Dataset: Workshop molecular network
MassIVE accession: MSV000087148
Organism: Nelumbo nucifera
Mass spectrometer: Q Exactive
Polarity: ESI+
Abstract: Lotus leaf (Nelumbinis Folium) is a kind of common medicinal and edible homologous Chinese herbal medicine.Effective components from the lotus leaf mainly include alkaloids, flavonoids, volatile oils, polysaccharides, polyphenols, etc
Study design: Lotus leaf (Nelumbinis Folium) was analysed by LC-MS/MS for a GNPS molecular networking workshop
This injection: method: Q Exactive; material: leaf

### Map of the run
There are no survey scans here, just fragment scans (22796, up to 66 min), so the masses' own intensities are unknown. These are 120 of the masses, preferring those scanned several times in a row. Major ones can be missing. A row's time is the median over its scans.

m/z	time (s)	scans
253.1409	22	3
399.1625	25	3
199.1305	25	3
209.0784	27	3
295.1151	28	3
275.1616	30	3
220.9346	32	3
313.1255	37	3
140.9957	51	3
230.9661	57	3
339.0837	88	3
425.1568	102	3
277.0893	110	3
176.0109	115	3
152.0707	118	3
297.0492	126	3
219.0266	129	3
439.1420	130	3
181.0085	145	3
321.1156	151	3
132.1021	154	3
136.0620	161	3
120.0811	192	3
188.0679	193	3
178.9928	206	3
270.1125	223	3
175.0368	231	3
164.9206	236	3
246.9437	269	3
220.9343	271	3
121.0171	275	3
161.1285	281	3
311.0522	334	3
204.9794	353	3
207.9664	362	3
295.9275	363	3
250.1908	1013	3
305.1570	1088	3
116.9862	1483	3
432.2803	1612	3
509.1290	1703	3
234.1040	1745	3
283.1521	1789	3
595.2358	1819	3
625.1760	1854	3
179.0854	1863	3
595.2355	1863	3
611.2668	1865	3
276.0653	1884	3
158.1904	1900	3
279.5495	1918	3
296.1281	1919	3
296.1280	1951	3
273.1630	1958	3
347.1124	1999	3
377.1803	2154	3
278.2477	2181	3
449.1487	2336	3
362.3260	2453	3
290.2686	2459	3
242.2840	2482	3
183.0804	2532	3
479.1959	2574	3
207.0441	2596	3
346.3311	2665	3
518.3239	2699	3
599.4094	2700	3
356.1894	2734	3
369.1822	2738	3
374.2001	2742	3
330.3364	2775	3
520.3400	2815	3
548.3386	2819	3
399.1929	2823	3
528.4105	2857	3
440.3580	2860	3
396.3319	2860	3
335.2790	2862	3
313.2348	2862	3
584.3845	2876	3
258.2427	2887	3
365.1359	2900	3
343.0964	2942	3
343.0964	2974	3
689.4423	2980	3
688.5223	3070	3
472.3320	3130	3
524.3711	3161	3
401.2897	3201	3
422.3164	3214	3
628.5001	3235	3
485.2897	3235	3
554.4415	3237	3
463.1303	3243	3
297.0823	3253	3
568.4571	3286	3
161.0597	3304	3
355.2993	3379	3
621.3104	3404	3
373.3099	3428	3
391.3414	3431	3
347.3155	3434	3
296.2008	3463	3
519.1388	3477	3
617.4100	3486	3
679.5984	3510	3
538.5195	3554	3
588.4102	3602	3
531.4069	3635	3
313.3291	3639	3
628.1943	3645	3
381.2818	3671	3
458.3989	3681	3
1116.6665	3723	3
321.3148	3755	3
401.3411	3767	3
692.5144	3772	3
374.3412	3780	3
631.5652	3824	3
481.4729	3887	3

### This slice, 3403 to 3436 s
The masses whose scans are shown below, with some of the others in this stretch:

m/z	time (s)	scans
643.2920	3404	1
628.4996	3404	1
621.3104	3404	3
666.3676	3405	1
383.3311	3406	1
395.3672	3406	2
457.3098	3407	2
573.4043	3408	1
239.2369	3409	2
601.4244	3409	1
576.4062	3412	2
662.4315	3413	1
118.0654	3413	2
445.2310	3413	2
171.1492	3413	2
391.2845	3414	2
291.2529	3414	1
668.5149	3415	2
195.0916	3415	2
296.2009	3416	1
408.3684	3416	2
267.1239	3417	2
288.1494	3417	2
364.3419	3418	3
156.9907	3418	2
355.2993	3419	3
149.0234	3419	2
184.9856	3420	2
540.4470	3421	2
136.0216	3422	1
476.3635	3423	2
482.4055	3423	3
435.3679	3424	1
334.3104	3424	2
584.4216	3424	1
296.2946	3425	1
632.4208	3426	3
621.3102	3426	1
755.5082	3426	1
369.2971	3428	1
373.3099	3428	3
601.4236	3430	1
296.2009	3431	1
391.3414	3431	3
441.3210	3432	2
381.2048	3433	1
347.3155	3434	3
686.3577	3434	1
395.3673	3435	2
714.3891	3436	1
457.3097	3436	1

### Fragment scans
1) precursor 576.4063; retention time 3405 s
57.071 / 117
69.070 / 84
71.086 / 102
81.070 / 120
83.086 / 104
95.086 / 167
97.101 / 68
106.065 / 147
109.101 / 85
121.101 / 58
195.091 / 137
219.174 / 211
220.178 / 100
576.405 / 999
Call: Fragments with one fitting formula: 121.101 C9H13+, 109.101 C8H13+, 106.065 C7H8N+, 97.101 C7H13+, 95.086 C7H11+, 83.086 C6H11+, 81.070 C6H9+, 71.086 C5H11+. No formula scored well. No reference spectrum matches.

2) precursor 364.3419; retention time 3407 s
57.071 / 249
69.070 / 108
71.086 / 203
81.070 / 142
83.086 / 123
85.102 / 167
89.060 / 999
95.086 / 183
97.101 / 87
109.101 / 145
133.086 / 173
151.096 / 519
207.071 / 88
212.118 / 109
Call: Tentatively 2-[2-(2-tetradecoxyethoxy)ethoxy]ethanol, CCCCCCCCCCCCCCOCCOCCOCCO or a related isomer (C20H42O4, [M+NH4]+). Estimated probability 0.52.
Peak formulas, by exact mass:
  151.096 C6H15O4+
  109.101 C8H13+
  97.101 C7H13+
  95.086 C7H11+
  85.102 C6H13+
  83.086 C6H11+
  81.070 C6H9+
  71.086 C5H11+
  69.070 C5H9+
  57.071 C4H9+
Structure candidates for C20H42O4 [M+NH4]+, most likely first:
  2-[2-(2-tetradecoxyethoxy)ethoxy]ethanol, CCCCCCCCCCCCCCOCCOCCOCCO: 0.36
  other: 0.64

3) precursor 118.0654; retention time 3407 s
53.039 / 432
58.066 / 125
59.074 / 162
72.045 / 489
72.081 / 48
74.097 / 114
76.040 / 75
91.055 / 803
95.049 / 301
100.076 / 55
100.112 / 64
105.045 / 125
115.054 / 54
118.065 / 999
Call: The ion is C8H8N+.

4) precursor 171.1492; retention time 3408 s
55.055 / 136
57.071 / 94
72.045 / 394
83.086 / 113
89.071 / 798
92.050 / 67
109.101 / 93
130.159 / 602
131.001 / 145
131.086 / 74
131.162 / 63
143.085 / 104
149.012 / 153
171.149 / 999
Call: Likely formula C9H18N2O ([M+H]+, ion C9H19N2O+). Estimated probability 0.93.
Peak formulas, by exact mass:
  171.149 precursor
  109.101 C8H13+ (CH6N2O lost)
  92.050 C6H6N+
  89.071 C3H9N2O+ (C6H10 lost)
  83.086 C6H11+ (C3H8N2O lost)
  72.045 C3H6NO+ (C6H13N lost)
  57.071 C4H9+
  55.055 C4H7+

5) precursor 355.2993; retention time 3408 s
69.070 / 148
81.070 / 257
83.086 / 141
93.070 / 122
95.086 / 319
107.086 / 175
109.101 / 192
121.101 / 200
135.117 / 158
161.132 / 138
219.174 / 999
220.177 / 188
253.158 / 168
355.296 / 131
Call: Tentative composition C25H39O+. Estimated probability 0.82.
Peak formulas, by exact mass:
  355.296 precursor
  219.174 C15H23O+
  161.132 C12H17+
  135.117 C10H15+
  121.101 C9H13+
  109.101 C8H13+
  107.086 C8H11+
  95.086 C7H11+
  93.070 C7H9+
  83.086 C6H11+
  81.070 C6H9+
  69.070 C5H9+

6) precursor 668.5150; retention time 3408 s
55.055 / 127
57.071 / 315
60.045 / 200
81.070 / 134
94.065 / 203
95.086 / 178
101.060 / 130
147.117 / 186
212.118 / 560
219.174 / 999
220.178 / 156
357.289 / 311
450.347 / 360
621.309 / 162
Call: Fragments with one fitting formula: 147.117 C11H15+, 101.060 C5H9O2+, 95.086 C7H11+, 94.065 C6H8N+, 81.070 C6H9+. No formula scored well. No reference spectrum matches.

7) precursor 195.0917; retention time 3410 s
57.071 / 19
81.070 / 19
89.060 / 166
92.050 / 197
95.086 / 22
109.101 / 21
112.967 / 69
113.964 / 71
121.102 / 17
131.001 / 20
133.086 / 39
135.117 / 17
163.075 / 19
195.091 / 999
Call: Tentative composition C13H11N2+. Possibly formed in the source.

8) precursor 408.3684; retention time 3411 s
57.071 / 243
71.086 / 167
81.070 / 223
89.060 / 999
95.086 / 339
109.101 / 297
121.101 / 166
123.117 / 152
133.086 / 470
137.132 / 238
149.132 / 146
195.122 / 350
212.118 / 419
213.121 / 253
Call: Tentatively 2-[2-[2-(2-tetradecoxyethoxy)ethoxy]ethoxy]ethanol, CCCCCCCCCCCCCCOCCOCCOCCOCCO or a related isomer (C22H46O5, [M+NH4]+). This scan alone may not settle the call. Estimated probability 0.59.
Peak formulas, by exact mass:
  195.122 C8H19O5+
  149.132 C11H17+
  137.132 C10H17+
  123.117 C9H15+
  121.101 C9H13+
  109.101 C8H13+
  95.086 C7H11+
  81.070 C6H9+
  71.086 C5H11+
  57.071 C4H9+

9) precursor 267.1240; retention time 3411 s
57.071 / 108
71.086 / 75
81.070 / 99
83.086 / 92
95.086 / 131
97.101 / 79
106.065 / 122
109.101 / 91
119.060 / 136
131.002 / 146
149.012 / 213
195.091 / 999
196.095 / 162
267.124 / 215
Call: Candidate ion formulas, none certain: C15H15N4O+ 0.76. The first would be C15H14N4O as [M+H]+. Under C15H15N4O+: peaks explained: 195.091 C13H11N2+, 119.060 C7H7N2+, 106.065 C7H8N+, 95.086 C7H11+, 81.070 C6H9+, 57.071 C4H9+. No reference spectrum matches.

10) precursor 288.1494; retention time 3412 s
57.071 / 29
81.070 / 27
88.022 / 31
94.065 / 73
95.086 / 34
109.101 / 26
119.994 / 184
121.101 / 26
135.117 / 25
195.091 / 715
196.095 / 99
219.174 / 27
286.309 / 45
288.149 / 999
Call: Tentatively Triphenylguanidine, c1ccc(N=C(Nc2ccccc2)Nc2ccccc2)cc1 or a related isomer (C19H17N3, [M+H]+). Estimated probability 0.55. Class: Benzene and substituted derivatives.
Peak formulas, by exact mass:
  288.149 precursor
  195.091 C13H11N2+ (C6H7N lost)
  95.086 C7H11+
  94.065 C6H8N+
  57.071 C4H9+
Structure candidates for C19H17N3 [M+H]+, most likely first:
  Triphenylguanidine, c1ccc(N=C(Nc2ccccc2)Nc2ccccc2)cc1: 0.45
  C.I. Basic Red 9, N=C1C=CC(=C(c2ccc(N)cc2)c2ccc(N)cc2)C=C1: 0.03
  other: 0.52

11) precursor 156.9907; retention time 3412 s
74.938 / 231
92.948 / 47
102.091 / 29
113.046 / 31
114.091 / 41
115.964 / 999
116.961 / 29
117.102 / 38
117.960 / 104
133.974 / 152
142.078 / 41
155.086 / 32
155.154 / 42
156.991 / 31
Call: Reads as inorganic or metal-containing ion. Estimated probability 0.80.

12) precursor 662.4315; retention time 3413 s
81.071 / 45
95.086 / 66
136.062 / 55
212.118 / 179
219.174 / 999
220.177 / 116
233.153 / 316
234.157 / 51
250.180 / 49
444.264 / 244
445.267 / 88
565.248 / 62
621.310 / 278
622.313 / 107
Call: Tentative composition C30H64NO14+. The call may need more than this one scan. Estimated probability 0.61.
Peak formulas, by exact mass:
  250.180 C15H24NO2+
  233.153 C15H21O2+
  219.174 C15H23O+
  95.086 C7H11+
  81.071 C6H9+
Structure candidates for C30H60O14 [M+NH4]+, most likely first:
  C=CCOCCOCCOCCOCCOCCOCCOCCOCCOCCOCCOCCOCCOCCOC: 0.10
  other: 0.90

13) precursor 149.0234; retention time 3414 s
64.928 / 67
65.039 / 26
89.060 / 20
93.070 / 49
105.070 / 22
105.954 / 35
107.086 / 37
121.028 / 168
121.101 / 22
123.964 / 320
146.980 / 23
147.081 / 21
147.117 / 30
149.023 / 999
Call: Tentative composition C8H5O3+. Possibly formed in the source.

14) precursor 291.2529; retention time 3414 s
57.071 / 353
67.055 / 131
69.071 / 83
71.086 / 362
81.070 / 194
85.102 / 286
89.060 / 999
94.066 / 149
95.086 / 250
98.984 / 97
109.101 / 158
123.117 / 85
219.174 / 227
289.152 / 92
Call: Tentatively 2-[2-(2-decoxyethoxy)ethoxy]ethanol, CCCCCCCCCCOCCOCCOCCO or a related isomer (C16H34O4, [M+H]+). Estimated probability 0.51. Class: Organooxygen compounds.
Peak formulas, by exact mass:
  123.117 C9H15+
  109.101 C8H13+
  95.086 C7H11+
  85.102 C6H13+
  81.070 C6H9+
  71.086 C5H11+
  69.071 C5H9+
  67.055 C5H7+
  57.071 C4H9+
Structure candidates for C16H34O4 [M+H]+, most likely first:
  2-[2-(2-decoxyethoxy)ethoxy]ethanol, CCCCCCCCCCOCCOCCOCCO: 0.24
  other: 0.76

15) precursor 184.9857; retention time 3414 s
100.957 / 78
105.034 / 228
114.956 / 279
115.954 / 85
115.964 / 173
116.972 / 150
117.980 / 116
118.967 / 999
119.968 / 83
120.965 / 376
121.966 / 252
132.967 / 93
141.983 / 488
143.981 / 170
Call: Reads as inorganic or metal-containing ion. Estimated probability 0.80.

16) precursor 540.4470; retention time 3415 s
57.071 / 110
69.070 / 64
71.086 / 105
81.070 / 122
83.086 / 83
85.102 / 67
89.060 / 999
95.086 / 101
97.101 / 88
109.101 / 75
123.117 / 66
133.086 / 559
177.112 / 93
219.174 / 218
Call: Fragments with one fitting formula: 133.086 C6H13O3+, 123.117 C9H15+, 109.101 C8H13+, 97.101 C7H13+, 95.086 C7H11+, 89.060 C4H9O2+, 85.102 C6H13+, 83.086 C6H11+, 81.070 C6H9+, 71.086 C5H11+. Often a marker: 133.086 (polyethylene glycol unit), 89.060 (polyethylene glycol unit); isomers are possible. No formula scored well. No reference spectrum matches.

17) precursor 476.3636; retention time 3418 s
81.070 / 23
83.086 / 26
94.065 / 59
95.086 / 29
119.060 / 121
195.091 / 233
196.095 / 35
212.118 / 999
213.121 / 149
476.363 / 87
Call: Tentative composition C31H46N3O+. Estimated probability 0.58.
Peak formulas, by exact mass:
  476.363 precursor
  212.118 C13H14N3+
  195.091 C13H11N2+
  119.060 C7H7N2+
  94.065 C6H8N+

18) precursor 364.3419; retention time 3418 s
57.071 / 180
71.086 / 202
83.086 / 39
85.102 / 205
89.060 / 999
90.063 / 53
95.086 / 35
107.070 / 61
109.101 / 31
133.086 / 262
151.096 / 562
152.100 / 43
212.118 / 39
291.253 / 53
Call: Tentatively 2-[2-(2-tetradecoxyethoxy)ethoxy]ethanol, CCCCCCCCCCCCCCOCCOCCOCCO or a related isomer (C20H42O4, [M+NH4]+). Estimated probability 0.58. Class: Organooxygen compounds.
Peak formulas, by exact mass:
  291.253 C16H35O4+ (C4H11N lost)
  151.096 C6H15O4+
  107.070 C4H11O3+
  85.102 C6H13+
  71.086 C5H11+
  57.071 C4H9+

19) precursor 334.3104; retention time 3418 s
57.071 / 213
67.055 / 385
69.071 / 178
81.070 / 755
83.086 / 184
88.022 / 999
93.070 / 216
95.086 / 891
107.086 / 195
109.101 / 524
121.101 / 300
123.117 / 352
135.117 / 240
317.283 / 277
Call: The ion is C22H40NO+. Estimated probability 1.00.
Peak formulas, by exact mass:
  135.117 C10H15+
  123.117 C9H15+
  121.101 C9H13+
  109.101 C8H13+
  107.086 C8H11+
  95.086 C7H11+
  93.070 C7H9+
  83.086 C6H11+
  81.070 C6H9+
  69.071 C5H9+
  67.055 C5H7+
  57.071 C4H9+

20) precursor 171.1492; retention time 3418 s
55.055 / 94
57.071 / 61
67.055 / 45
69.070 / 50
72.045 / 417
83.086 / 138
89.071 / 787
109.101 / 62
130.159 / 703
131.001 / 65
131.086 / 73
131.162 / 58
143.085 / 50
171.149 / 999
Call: [M+H]+ of C9H18N2O; best candidate, uncertain: 3-Cyclohexyl-1,1-dimethylurea, CN(C)C(=O)NC1CCCCC1. Estimated probability 0.51.
Peak formulas, by exact mass:
  171.149 precursor
  109.101 C8H13+ (CH6N2O lost)
  89.071 C3H9N2O+ (C6H10 lost)
  83.086 C6H11+ (C3H8N2O lost)
  72.045 C3H6NO+ (C6H13N lost)
  69.070 C5H9+
  67.055 C5H7+
  57.071 C4H9+
  55.055 C4H7+
Structure candidates for C9H18N2O [M+H]+, most likely first:
  3-Cyclohexyl-1,1-dimethylurea, CN(C)C(=O)NC1CCCCC1: 0.51
  other: 0.49

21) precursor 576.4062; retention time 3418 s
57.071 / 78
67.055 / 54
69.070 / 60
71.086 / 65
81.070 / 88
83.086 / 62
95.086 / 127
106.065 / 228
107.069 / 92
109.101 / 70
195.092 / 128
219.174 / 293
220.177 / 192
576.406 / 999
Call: Fragments with one fitting formula: 109.101 C8H13+, 106.065 C7H8N+, 95.086 C7H11+, 83.086 C6H11+, 81.070 C6H9+, 71.086 C5H11+, 69.070 C5H9+. No formula scored well. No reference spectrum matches.

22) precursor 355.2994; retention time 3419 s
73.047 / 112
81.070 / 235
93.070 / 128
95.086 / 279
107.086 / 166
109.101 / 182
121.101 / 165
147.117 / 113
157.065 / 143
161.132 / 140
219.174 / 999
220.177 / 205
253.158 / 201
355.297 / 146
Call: Tentative composition C25H39O+. Estimated probability 0.82.
Peak formulas, by exact mass:
  355.297 precursor
  219.174 C15H23O+
  161.132 C12H17+
  157.065 C11H9O+
  147.117 C11H15+
  121.101 C9H13+
  109.101 C8H13+
  107.086 C8H11+
  95.086 C7H11+
  93.070 C7H9+
  81.070 C6H9+

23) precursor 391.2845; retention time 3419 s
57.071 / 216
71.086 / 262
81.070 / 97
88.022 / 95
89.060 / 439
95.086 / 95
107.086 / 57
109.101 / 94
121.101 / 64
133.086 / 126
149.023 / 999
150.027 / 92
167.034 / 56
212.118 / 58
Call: Likely formula C24H38O4 ([M+H]+, ion C24H39O4+). Estimated probability 0.93.
Peak formulas, by exact mass:
  167.034 C8H7O4+
  149.023 C8H5O3+
  121.101 C9H13+
  109.101 C8H13+
  107.086 C8H11+
  95.086 C7H11+
  81.070 C6H9+
  71.086 C5H11+
  57.071 C4H9+

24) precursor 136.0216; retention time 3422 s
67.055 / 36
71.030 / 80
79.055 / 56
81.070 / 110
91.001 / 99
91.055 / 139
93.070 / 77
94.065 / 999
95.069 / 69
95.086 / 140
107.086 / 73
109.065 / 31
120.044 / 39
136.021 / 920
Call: Tentative composition C7H6NS+. The call may need more than this one scan. Much of the strong signal is not assigned to this ion.

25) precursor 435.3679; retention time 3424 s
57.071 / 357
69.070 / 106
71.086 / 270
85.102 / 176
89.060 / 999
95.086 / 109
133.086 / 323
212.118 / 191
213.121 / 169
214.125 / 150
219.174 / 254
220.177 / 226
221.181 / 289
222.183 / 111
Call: Tentative composition C24H51O6+. Estimated probability 0.58.
Peak formulas, by exact mass:
  219.174 C15H23O+
  95.086 C7H11+
  85.102 C6H13+
  71.086 C5H11+
  69.070 C5H9+
  57.071 C4H9+
Structure candidates for C24H50O6 [M+H]+, most likely first:
  CCCCCCCCCCCCCCOCCOCCOCCOCCOCCO: 0.38
  other: 0.62

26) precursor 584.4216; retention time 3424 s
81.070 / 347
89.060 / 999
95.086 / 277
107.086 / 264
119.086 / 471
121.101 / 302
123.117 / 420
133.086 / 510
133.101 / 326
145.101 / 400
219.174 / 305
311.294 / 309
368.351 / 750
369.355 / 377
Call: Fragments with one fitting formula: 145.101 C11H13+, 133.101 C10H13+, 133.086 C6H13O3+, 123.117 C9H15+, 121.101 C9H13+, 119.086 C9H11+, 107.086 C8H11+, 95.086 C7H11+, 89.060 C4H9O2+, 81.070 C6H9+. Often a marker: 133.086 (polyethylene glycol unit), 89.060 (polyethylene glycol unit); isomers are possible. No formula scored well. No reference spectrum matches.

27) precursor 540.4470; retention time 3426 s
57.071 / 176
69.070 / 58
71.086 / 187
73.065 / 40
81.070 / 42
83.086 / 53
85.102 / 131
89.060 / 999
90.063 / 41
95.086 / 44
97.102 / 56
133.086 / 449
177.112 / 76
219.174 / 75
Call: Likely formula C28H58O8 ([M+NH4]+, ion C28H62NO8+). Estimated probability 0.87. Class: Organooxygen compounds.
Peak formulas, by exact mass:
  219.174 C15H23O+
  97.102 C7H13+
  95.086 C7H11+
  85.102 C6H13+
  83.086 C6H11+
  81.070 C6H9+
  73.065 C4H9O+
  71.086 C5H11+
  69.070 C5H9+
  57.071 C4H9+
Structure candidates for C28H58O8 [M+NH4]+, most likely first:
  CCCCCCCCCCCCCCOCCOCCOCCOCCOCCOCCOCCO: 0.20
  CCCCCCCCCCCCC(C)OCCOCCOCCOCCOCCOCCOCCO (in silico): 0.08
  other: 0.72

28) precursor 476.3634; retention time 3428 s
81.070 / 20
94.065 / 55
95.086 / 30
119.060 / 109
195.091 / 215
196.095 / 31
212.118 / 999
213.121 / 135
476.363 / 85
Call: Tentative composition C31H46N3O+. Estimated probability 0.58.
Peak formulas, by exact mass:
  476.363 precursor
  212.118 C13H14N3+
  195.091 C13H11N2+
  119.060 C7H7N2+
  94.065 C6H8N+

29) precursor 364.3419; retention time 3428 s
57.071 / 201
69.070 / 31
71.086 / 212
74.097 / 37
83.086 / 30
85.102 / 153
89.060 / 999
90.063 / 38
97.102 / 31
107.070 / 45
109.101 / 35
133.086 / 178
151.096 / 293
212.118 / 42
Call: Tentatively 2-[2-(2-tetradecoxyethoxy)ethoxy]ethanol, CCCCCCCCCCCCCCOCCOCCOCCO or a related isomer (C20H42O4, [M+NH4]+). Estimated probability 0.52.
Peak formulas, by exact mass:
  151.096 C6H15O4+
  107.070 C4H11O3+
  85.102 C6H13+
  71.086 C5H11+
  57.071 C4H9+

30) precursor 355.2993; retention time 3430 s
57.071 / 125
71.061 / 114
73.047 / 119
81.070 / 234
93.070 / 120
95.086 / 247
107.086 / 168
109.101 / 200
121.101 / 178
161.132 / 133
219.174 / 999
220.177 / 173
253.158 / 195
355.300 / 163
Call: Tentative composition C25H39O+. Estimated probability 0.82.
Peak formulas, by exact mass:
  355.300 precursor
  219.174 C15H23O+
  161.132 C12H17+
  121.101 C9H13+
  109.101 C8H13+
  107.086 C8H11+
  95.086 C7H11+
  93.070 C7H9+
  81.070 C6H9+
  57.071 C4H9+

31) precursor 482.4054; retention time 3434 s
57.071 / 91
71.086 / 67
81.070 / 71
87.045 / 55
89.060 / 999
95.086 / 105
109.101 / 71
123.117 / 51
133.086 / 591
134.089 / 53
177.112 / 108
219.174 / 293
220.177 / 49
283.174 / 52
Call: Likely formula C25H52O7 ([M+NH4]+, ion C25H56NO7+). Estimated probability 0.88. Class: Organooxygen compounds.
Peak formulas, by exact mass:
  219.174 C15H23O+
  123.117 C9H15+
  109.101 C8H13+
  95.086 C7H11+
  87.045 C4H7O2+
  81.070 C6H9+
  71.086 C5H11+
  57.071 C4H9+
Structure candidates for C25H52O7 [M+NH4]+, most likely first:
  CCCCCCCCCCCCCOCCOCCOCCOCCOCCOCCO: 0.21
  CCCCCCCCCCCC(C)OCCOCCOCCOCCOCCOCCO (in silico): 0.12
  CC(C)CCCCCCCCCCOCCOCCOCCOCCOCCOCCO: 0.03
  other: 0.64

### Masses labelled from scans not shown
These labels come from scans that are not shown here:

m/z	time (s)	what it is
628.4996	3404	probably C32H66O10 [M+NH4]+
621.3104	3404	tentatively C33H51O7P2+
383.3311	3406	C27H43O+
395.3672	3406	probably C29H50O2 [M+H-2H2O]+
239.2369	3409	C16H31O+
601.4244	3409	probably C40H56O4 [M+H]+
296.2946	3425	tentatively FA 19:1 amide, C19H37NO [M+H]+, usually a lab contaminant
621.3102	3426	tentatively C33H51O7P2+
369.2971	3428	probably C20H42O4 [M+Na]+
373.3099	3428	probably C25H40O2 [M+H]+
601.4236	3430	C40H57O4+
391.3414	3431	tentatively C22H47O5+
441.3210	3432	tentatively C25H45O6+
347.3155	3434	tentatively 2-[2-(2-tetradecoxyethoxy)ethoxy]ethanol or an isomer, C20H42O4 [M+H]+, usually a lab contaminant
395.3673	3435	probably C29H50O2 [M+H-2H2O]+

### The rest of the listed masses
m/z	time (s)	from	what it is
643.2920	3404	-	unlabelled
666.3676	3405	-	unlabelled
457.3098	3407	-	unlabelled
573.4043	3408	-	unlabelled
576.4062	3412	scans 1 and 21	unlabelled
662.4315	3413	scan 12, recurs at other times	tentatively C30H64NO14+ (perhaps background, or a peak's tail)
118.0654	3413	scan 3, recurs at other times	probably C8H8N+ (perhaps background, or a peak's tail)
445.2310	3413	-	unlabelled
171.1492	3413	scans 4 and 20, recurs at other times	tentatively 3-Cyclohexyl-1,1-dimethylurea, C9H18N2O [M+H]+ (perhaps background, or a peak's tail)
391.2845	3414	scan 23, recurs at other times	probably C24H38O4 [M+H]+ (perhaps background, or a peak's tail)
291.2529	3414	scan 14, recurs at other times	tentatively 2-[2-(2-decoxyethoxy)ethoxy]ethanol or an isomer, C16H34O4 [M+H]+, usually a lab contaminant (perhaps background, or a peak's tail)
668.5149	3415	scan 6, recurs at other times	unlabelled (perhaps background, or a peak's tail)
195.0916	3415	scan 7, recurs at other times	tentatively C13H11N2+ (perhaps background, or a peak's tail)
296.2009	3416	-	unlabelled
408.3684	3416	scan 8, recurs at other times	tentatively 2-[2-[2-(2-tetradecoxyethoxy)ethoxy]ethoxy]ethanol or an isomer, C22H46O5 [M+NH4]+, usually a lab contaminant (perhaps background, or a peak's tail)
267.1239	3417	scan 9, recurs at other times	unlabelled (perhaps background, or a peak's tail)
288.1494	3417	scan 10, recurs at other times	tentatively Triphenylguanidine or an isomer, C19H17N3 [M+H]+, usually a lab contaminant (perhaps background, or a peak's tail)
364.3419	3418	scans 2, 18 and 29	tentatively 2-[2-(2-tetradecoxyethoxy)ethoxy]ethanol or an isomer, C20H42O4 [M+NH4]+, usually a lab contaminant
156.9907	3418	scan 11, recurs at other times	probably an inorganic or metal-containing ion (perhaps background, or a peak's tail)
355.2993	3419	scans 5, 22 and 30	tentatively C25H39O+
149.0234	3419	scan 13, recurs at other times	tentatively C8H5O3+ (perhaps background, or a peak's tail)
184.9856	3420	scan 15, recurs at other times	probably an inorganic or metal-containing ion (perhaps background, or a peak's tail)
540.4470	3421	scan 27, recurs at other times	probably C28H58O8 [M+NH4]+ (perhaps background, or a peak's tail)
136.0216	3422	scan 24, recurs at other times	tentatively C7H6NS+ (the spectrum may be mixed) (perhaps background, or a peak's tail)
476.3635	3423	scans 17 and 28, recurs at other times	tentatively C31H46N3O+ (perhaps background, or a peak's tail)
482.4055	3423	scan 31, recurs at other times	probably C25H52O7 [M+NH4]+ (perhaps background, or a peak's tail)
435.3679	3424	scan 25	tentatively C24H51O6+
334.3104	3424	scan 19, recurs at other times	C22H40NO+ (perhaps background, or a peak's tail)
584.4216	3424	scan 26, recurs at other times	unlabelled (perhaps background, or a peak's tail)
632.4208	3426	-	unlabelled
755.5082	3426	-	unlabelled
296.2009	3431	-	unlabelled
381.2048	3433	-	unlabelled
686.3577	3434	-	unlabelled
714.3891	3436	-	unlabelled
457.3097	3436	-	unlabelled